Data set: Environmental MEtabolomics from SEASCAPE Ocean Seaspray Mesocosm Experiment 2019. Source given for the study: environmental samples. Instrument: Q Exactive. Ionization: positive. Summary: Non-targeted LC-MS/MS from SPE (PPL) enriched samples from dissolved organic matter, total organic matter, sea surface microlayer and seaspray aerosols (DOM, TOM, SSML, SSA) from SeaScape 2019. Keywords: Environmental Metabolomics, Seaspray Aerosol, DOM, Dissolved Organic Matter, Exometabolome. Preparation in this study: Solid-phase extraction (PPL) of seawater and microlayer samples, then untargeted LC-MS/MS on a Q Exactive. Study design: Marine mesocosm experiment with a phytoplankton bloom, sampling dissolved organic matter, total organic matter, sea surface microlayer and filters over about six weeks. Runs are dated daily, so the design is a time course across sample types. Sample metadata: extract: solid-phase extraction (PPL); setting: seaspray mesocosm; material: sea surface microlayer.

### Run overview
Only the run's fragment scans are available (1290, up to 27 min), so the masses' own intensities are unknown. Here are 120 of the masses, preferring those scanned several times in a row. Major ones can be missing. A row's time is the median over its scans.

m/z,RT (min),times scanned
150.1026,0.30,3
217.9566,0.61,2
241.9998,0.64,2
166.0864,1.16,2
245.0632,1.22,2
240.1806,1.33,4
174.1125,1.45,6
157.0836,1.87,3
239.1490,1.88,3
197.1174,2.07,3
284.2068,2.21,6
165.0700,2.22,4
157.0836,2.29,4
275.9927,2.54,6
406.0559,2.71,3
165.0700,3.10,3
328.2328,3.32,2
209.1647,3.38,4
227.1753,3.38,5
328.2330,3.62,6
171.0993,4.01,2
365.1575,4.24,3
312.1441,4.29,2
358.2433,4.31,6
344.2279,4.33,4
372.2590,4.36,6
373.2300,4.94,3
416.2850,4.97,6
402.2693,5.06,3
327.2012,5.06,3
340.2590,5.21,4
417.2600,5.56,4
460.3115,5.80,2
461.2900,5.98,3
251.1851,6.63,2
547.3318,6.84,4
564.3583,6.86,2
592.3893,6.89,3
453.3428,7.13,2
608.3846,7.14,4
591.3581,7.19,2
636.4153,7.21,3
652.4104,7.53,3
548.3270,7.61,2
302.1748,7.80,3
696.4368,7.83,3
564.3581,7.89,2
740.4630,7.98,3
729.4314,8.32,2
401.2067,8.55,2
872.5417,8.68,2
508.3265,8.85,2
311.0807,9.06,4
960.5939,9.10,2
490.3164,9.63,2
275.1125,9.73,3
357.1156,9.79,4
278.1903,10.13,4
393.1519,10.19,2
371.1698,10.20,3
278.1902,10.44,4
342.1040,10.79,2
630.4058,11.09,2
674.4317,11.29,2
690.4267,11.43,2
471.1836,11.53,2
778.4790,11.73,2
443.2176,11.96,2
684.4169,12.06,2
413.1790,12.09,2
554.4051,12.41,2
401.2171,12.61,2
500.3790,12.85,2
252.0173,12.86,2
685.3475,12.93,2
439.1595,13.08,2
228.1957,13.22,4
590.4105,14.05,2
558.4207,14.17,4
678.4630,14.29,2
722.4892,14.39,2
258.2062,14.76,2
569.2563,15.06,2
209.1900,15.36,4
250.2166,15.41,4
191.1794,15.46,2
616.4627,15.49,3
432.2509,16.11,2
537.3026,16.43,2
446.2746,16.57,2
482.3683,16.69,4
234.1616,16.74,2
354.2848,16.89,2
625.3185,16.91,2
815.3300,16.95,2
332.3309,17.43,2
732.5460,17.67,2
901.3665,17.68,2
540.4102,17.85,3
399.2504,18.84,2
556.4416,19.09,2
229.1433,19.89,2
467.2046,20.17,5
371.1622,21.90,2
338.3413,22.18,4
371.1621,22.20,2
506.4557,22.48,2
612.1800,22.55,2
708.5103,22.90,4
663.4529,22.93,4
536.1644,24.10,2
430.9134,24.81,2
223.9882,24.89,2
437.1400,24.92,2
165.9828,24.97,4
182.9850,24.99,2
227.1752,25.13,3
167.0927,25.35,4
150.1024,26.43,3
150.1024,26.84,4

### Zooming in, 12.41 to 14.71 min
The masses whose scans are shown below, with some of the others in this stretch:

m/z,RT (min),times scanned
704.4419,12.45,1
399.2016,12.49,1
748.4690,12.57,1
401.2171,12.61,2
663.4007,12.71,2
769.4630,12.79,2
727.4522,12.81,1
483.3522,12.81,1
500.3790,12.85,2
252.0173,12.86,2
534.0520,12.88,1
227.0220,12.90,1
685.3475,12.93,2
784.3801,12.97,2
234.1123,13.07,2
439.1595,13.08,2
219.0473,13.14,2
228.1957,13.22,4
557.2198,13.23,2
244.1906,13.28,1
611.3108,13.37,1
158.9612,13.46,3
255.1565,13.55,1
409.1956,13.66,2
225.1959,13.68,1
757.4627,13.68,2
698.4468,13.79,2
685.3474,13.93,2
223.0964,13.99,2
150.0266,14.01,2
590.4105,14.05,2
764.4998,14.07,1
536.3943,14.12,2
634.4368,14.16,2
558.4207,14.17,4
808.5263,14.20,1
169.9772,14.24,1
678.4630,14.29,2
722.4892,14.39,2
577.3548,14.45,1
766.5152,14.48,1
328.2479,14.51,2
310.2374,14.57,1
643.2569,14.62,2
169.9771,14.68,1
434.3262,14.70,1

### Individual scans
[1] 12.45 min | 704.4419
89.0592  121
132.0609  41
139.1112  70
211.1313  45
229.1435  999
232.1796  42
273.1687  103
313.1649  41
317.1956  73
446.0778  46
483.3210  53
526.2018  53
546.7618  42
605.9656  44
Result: Assigned product ions: 317.1956 C16H29O6+, 313.1649 C16H25O6+, 273.1687 C14H25O5+, 229.1435 C12H21O4+, 139.1112 C9H15O+, 89.0592 C4H9O2+. C32H66NO15+; most likely C32H62O15 as [M+NH4]+. No structure assigned.
Ranked candidates for C32H62O15 [M+NH4]+:
  O=C(O)CCCCCCCCC(=O)OCCOCCOCCOCCOCCOCCOCCOCCOCCOCCOCCO (in silico) 0.12
  O=C(CCCCCCCCC(=O)OCCOCCOCCOCCOCCOCCO)OCCOCCOCCOCCOCCO (in silico) 0.04
  not listed 0.84

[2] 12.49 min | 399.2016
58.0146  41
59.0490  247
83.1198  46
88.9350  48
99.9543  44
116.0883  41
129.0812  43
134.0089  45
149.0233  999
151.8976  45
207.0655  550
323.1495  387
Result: Peaks explained: 207.0655 C11H11O4+, 149.0233 C8H5O3+, 59.0490 C3H7O+. C20H31O8+; most likely C20H30O8 as [M+H]+. No structure assigned. Class: Benzene and substituted derivatives.
Ranked candidates for C20H30O8 [M+H]+:
  bis[2-(2-hydroxypropoxy)propyl] benzene-1,4-dicarboxylate, CC(O)COC(C)COC(=O)c1ccc(C(=O)OCC(C)OCC(C)O)cc1 0.20
  CC(O)COCC(C)OC(=O)c1ccc(C(=O)OC(C)COCC(C)O)cc1 0.08
  bis[3-(3-hydroxypropoxy)propyl] benzene-1,4-dicarboxylate, O=C(OCCCOCCCO)c1ccc(C(=O)OCCCOCCCO)cc1 0.06
  bis[3-(3-hydroxypropoxy)propyl] benzene-1,3-dicarboxylate, O=C(OCCCOCCCO)c1cccc(C(=O)OCCCOCCCO)c1 0.05
  not listed 0.61

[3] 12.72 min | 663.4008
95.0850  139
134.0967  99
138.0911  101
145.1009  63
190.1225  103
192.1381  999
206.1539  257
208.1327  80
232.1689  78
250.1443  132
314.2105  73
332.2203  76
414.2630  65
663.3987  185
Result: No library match. No formula scored well. Small ions: 145.1009 C11H13+, 138.0911 C8H12NO+, 95.0850 C7H11+.

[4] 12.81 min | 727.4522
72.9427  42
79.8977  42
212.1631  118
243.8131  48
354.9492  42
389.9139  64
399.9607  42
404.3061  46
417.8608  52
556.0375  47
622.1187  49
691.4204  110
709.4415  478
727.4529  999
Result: C41H63N2O9+; most likely C41H62N2O9 as [M+H]+. No structure assigned. This scan alone may not settle the call.

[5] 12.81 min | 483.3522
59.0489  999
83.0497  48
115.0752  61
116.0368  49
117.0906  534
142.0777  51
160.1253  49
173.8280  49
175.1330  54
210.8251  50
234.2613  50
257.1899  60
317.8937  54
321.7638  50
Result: Fragment formulas: 257.1899 C18H25O+, 117.0906 C6H13O2+, 115.0752 C6H11O2+, 59.0489 C3H7O+. [M+H]+ of C24H50O9; best candidate, uncertain: PPG (8), CC(O)COC(C)COC(C)COC(C)COC(C)COC(C)COC(C)COC(C)CO. Class: Organooxygen compounds.
Ranked candidates for C24H50O9 [M+H]+:
  PPG (8), CC(O)COC(C)COC(C)COC(C)COC(C)COC(C)COC(C)COC(C)CO 0.61
  not listed 0.39

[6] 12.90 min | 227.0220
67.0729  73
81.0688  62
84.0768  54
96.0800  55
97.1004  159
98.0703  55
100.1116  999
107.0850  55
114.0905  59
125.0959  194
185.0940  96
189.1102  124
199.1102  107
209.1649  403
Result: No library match. No formula scored well.

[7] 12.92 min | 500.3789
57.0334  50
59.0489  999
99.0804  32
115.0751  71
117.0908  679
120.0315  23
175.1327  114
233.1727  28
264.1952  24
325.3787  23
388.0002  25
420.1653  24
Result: Appears at about the same time as scan 5, and together they fit one molecule, C24H50O9, as [M+H]+ there and [M+NH4]+ here. Assigned ions: 117.0908 C6H13O2+, 59.0489 C3H7O+. [M+NH4]+ of C24H50O9, probably PPG (8), CC(O)COC(C)COC(C)COC(C)COC(C)COC(C)COC(C)COC(C)CO. Class: Organooxygen compounds.
Ranked candidates for C24H50O9 [M+NH4]+:
  PPG (8), CC(O)COC(C)COC(C)COC(C)COC(C)COC(C)COC(C)COC(C)CO 0.72
  CC(O)COC(C)COC(C)COC(C)COCC(C)OCC(C)OCC(C)OCC(C)O 0.06
  not listed 0.22

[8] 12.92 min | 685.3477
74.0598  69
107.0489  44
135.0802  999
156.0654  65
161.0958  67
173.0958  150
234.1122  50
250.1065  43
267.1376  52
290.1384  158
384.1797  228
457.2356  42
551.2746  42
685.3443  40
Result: Fragment formulas: 384.1797 C22H26NO5+, 290.1384 C16H20NO4+, 135.0802 C9H11O+. C40H49N2O8+; most likely C40H48N2O8 as [M+H]+. No structure assigned. Class: Benzene and substituted derivatives.
Ranked candidates for C40H48N2O8 [M+H]+:
  CC(C)(c1ccc(O)cc1)c1ccc(OCC(O)CNC(=O)CCC(=O)NCC(O)COc2ccc(C(C)(C)c3ccc(O)cc3)cc2)cc1 (in silico) 0.22
  not listed 0.78

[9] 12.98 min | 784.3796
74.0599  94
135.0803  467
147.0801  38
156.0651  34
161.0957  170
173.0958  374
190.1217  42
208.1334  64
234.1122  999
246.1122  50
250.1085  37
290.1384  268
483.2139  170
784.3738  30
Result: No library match. No formula scored well. Small ions: 135.0803 C9H11O+, 74.0599 C3H8NO+.

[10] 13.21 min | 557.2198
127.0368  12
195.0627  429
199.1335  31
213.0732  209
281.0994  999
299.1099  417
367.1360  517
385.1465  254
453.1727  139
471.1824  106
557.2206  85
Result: Assigned product ions: 385.1465 C16H26NaO9+, 367.1360 C16H24NaO8+, 299.1099 C12H20NaO7+, 281.0994 C12H18NaO6+, 213.0732 C8H14NaO5+, 195.0627 C8H12NaO4+. [M+Na]+ of C24H38O13, probably CC(O)CC(=O)OC(C)CC(=O)OC(C)CC(=O)OC(C)CC(=O)OC(C)CC(=O)OC(C)CC(=O)O. Class: Carboxylic acids and derivatives.
Ranked candidates for C24H38O13 [M+Na]+:
  CC(O)CC(=O)OC(C)CC(=O)OC(C)CC(=O)OC(C)CC(=O)OC(C)CC(=O)OC(C)CC(=O)O 0.79
  not listed 0.21

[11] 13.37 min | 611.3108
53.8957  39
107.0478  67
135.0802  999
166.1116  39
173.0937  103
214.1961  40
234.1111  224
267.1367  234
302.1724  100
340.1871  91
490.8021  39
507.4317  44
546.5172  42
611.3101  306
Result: Assigned product ions: 267.1367 C18H19O2+, 234.1111 C13H16NO3+, 135.0802 C9H11O+. Tentative composition C37H43N2O6+.

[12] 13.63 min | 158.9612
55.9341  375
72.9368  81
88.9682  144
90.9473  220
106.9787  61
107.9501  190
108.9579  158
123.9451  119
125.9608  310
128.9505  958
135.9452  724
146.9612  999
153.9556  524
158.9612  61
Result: Reads as inorganic or metal-containing ion.

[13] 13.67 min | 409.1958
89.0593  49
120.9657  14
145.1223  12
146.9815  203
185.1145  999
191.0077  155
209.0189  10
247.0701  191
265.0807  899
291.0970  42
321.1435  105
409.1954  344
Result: Fragment formulas: 321.1435 C12H27NaO6P+, 265.0807 C8H19NaO6P+, 247.0701 C8H17NaO5P+, 191.0077 C4H9NaO5P+, 185.1145 C8H18NaO3+, 146.9815 C2H5NaO4P+. [M+Na]+ of C16H35O8P; best candidate, uncertain: bis[2-(2-butoxyethoxy)ethyl] hydrogen phosphate, CCCCOCCOCCOP(=O)(O)OCCOCCOCCCC. Class: Organic phosphoric acids and derivatives.
Ranked candidates for C16H35O8P [M+Na]+:
  bis[2-(2-butoxyethoxy)ethyl] hydrogen phosphate, CCCCOCCOCCOP(=O)(O)OCCOCCOCCCC 0.69
  not listed 0.31

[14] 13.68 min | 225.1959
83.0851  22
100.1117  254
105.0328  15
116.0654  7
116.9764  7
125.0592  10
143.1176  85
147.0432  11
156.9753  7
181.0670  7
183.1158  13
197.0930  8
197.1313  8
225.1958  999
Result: [M+H]+ of C13H24N2O, probably Dicyclohexylurea, O=C(NC1CCCCC1)NC1CCCCC1. Class: Organic carbonic acids and derivatives. This scan alone may not settle the call.
Ranked candidates for C13H24N2O [M+H]+:
  Dicyclohexylurea, O=C(NC1CCCCC1)NC1CCCCC1 0.79
  not listed 0.21

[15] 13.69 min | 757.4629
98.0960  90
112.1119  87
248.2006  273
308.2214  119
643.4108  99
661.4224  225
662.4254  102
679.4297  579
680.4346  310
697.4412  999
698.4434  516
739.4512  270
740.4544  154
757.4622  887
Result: Tentative composition C42H65N2O10+. This scan alone may not settle the call.

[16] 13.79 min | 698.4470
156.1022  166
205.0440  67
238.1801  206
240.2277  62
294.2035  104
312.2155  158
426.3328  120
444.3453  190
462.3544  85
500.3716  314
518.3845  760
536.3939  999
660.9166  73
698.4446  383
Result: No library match. Candidate ion formulas, none certain: C37H64NO11+ 0.66. Under C37H64NO11+: fragments: 536.3939 C31H54NO6+, 518.3845 C31H52NO5+, 500.3716 C31H50NO4+, 238.1801 C14H24NO2+. Losses from the precursor: C6H10O5 to 536.3939, C6H12O6 to 518.3845.

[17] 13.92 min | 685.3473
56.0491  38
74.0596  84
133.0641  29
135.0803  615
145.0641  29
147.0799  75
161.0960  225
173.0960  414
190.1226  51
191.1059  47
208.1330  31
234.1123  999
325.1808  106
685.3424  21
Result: Fragment formulas: 234.1123 C13H16NO3+, 173.0960 C12H13O+, 135.0803 C9H11O+. Tentative composition C40H49N2O8+.

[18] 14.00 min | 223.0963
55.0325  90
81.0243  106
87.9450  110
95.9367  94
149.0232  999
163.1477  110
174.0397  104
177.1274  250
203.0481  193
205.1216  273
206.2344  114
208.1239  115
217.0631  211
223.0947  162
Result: C12H15O4+; most likely C12H14O4 as [M+H]+. No structure assigned.

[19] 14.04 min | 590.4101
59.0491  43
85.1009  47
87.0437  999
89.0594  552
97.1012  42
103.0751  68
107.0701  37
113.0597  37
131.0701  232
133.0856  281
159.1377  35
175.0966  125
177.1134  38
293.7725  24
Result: Tentative composition C27H60NO12+.

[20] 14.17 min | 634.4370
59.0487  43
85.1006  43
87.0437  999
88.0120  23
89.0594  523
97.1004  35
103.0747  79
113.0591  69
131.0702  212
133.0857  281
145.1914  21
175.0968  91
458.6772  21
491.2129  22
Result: Fragments: 175.0968 C8H15O4+, 133.0857 C6H13O3+, 131.0702 C6H11O3+, 103.0747 C5H11O2+, 89.0594 C4H9O2+, 87.0437 C4H7O2+. Tentative composition C29H64NO13+. Class: Organooxygen compounds.
Ranked candidates for C29H60O13 [M+NH4]+:
  CCCCCOCCOCCOCCOCCOCCOCCOCCOCCOCCOCCOCCOCCO 0.45
  CCC(C)COCCOCCOCCOCCOCCOCCOCCOCCOCCOCCOCCOCCO 0.05
  not listed 0.50

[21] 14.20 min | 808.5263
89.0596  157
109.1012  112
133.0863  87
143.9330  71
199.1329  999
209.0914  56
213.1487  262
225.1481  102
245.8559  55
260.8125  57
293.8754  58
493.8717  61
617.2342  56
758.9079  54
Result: Tentative composition C50H70N3O6+. This ion alone may not settle the call.

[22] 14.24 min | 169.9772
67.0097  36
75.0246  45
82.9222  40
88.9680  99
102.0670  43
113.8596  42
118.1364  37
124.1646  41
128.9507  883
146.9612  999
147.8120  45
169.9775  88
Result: Reads as inorganic or metal-containing ion.

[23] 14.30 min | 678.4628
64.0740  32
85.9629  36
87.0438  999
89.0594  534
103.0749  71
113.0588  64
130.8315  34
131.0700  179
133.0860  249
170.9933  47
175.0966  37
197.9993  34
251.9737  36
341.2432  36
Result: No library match. No formula scored well. Small ions: 133.0860 C6H13O3+, 131.0700 C6H11O3+, 103.0749 C5H11O2+, 89.0594 C4H9O2+, 87.0438 C4H7O2+. Possible markers: 133.0860 (polyethylene glycol unit), 89.0594 (polyethylene glycol unit).

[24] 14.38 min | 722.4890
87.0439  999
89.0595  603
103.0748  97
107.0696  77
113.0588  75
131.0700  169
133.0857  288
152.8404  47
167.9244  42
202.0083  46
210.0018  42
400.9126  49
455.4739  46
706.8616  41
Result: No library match. No formula scored well. Small ions: 133.0857 C6H13O3+, 131.0700 C6H11O3+, 103.0748 C5H11O2+, 89.0595 C4H9O2+, 87.0439 C4H7O2+. Possible markers: 133.0857 (polyethylene glycol unit), 89.0595 (polyethylene glycol unit).

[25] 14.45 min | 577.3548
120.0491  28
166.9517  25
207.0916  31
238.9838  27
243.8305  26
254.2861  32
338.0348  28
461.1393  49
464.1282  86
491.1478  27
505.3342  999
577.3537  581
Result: C27H54NaO11+; most likely C27H54O11 as [M+Na]+. No structure assigned. This scan alone may not settle the call.
Ranked candidates for C27H54O11 [M+Na]+:
  CC(O)COC(C)COC(C)COC(C)COC(C)COC(C)COC(C)COC(C)COCCC(=O)O 0.23
  CCCCCCCCOCCOCCOCCOCCOCCOCCOCCOCCOCCC(=O)O 0.22
  not listed 0.55

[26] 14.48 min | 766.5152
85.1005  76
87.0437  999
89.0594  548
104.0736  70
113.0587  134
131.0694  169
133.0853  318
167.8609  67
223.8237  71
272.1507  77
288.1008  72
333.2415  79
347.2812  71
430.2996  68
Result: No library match. No formula scored well. Small ions: 133.0853 C6H13O3+, 89.0594 C4H9O2+, 87.0437 C4H7O2+, 85.1005 C6H13+. Possible markers: 133.0853 (polyethylene glycol unit), 89.0594 (polyethylene glycol unit).

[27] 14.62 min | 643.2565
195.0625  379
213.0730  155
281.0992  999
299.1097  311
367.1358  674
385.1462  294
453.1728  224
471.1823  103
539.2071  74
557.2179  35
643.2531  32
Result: Peaks explained: 367.1358 C16H24NaO8+, 281.0992 C12H18NaO6+, 195.0625 C8H12NaO4+. [M+Na]+ of C28H44O15, probably CC(O)CC(=O)OC(C)CC(=O)OC(C)CC(=O)OC(C)CC(=O)OC(C)CC(=O)OC(C)CC(=O)OC(C)CC(=O)O. Class: Carboxylic acids and derivatives.
Ranked candidates for C28H44O15 [M+Na]+:
  CC(O)CC(=O)OC(C)CC(=O)OC(C)CC(=O)OC(C)CC(=O)OC(C)CC(=O)OC(C)CC(=O)OC(C)CC(=O)O 0.80
  not listed 0.20

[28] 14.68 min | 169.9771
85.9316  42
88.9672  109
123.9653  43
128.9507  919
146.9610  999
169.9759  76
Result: Reads as inorganic or metal-containing ion.

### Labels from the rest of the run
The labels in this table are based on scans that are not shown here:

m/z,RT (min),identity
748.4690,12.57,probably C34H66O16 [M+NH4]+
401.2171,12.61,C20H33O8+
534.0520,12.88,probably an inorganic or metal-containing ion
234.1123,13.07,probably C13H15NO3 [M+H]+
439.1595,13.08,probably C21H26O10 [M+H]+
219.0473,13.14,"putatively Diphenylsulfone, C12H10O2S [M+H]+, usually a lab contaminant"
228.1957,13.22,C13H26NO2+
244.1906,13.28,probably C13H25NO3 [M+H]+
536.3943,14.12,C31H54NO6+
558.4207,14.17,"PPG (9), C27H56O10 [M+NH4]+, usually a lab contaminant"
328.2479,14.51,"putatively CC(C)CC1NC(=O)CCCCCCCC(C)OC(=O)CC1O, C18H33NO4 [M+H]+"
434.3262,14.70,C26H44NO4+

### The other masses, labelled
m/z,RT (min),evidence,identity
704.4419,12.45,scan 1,probably C32H62O15 [M+NH4]+
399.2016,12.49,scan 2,probably C20H30O8 [M+H]+
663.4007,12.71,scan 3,unlabelled
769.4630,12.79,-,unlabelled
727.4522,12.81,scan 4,probably C41H62N2O9 [M+H]+
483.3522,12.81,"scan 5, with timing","probably [M+H]+ of the molecule that gives 500.3790 (likely PPG (8)), usually a lab contaminant"
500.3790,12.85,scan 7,"likely PPG (8), C24H50O9 [M+NH4]+, usually a lab contaminant"
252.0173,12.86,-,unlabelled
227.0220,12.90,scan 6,unlabelled
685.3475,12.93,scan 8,probably C40H48N2O8 [M+H]+
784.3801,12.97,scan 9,unlabelled
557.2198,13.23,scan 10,"likely CC(O)CC(=O)OC(C)CC(=O)OC(C)CC(=O)OC(C)CC(=O)OC(C)CC(=O)OC(C)CC(=O)O, C24H38O13 [M+Na]+, usually a lab contaminant"
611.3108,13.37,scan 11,tentatively C37H43N2O6+
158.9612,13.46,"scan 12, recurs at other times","probably an inorganic or metal-containing ion (perhaps background, or a peak's tail)"
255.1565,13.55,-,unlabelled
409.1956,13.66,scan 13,"tentatively bis[2-(2-butoxyethoxy)ethyl] hydrogen phosphate, C16H35O8P [M+Na]+, usually a lab contaminant"
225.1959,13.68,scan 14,"likely Dicyclohexylurea, C13H24N2O [M+H]+, usually a lab contaminant"
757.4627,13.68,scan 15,tentatively C42H65N2O10+
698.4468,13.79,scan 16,unlabelled
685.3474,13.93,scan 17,tentatively C40H49N2O8+
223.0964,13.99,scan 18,probably C12H14O4 [M+H]+
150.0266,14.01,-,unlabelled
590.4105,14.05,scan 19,tentatively C27H60NO12+
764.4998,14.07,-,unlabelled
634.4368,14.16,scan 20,tentatively C29H64NO13+
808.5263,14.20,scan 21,tentatively C50H70N3O6+
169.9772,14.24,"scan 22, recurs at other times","probably an inorganic or metal-containing ion (perhaps background, or a peak's tail)"
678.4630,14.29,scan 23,unlabelled
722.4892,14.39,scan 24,unlabelled
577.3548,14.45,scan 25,probably C27H54O11 [M+Na]+
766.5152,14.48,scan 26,unlabelled
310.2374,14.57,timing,probably [M+H-H2O]+ of the molecule that gives 328.2479 (putatively CC(C)CC1NC(=O)CCCCCCCC(C)OC(=O)CC1O)
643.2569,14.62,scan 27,"likely CC(O)CC(=O)OC(C)CC(=O)OC(C)CC(=O)OC(C)CC(=O)OC(C)CC(=O)OC(C)CC(=O)OC(C)CC(=O)O, C28H44O15 [M+Na]+, usually a lab contaminant"
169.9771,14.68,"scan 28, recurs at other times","probably an inorganic or metal-containing ion (perhaps background, or a peak's tail)"

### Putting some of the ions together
- At 12.85 min, 2 masses probably come from one molecule, likely PPG (8) (C24H50O9), usually a lab contaminant: 500.3790 [M+NH4]+ and 483.3522 [M+H]+.
- At 14.51 min, 2 masses probably come from one molecule, putatively CC(C)CC1NC(=O)CCCCCCCC(C)OC(=O)CC1O (C18H33NO4): 328.2479 [M+H]+ and 310.2374 [M+H-H2O]+.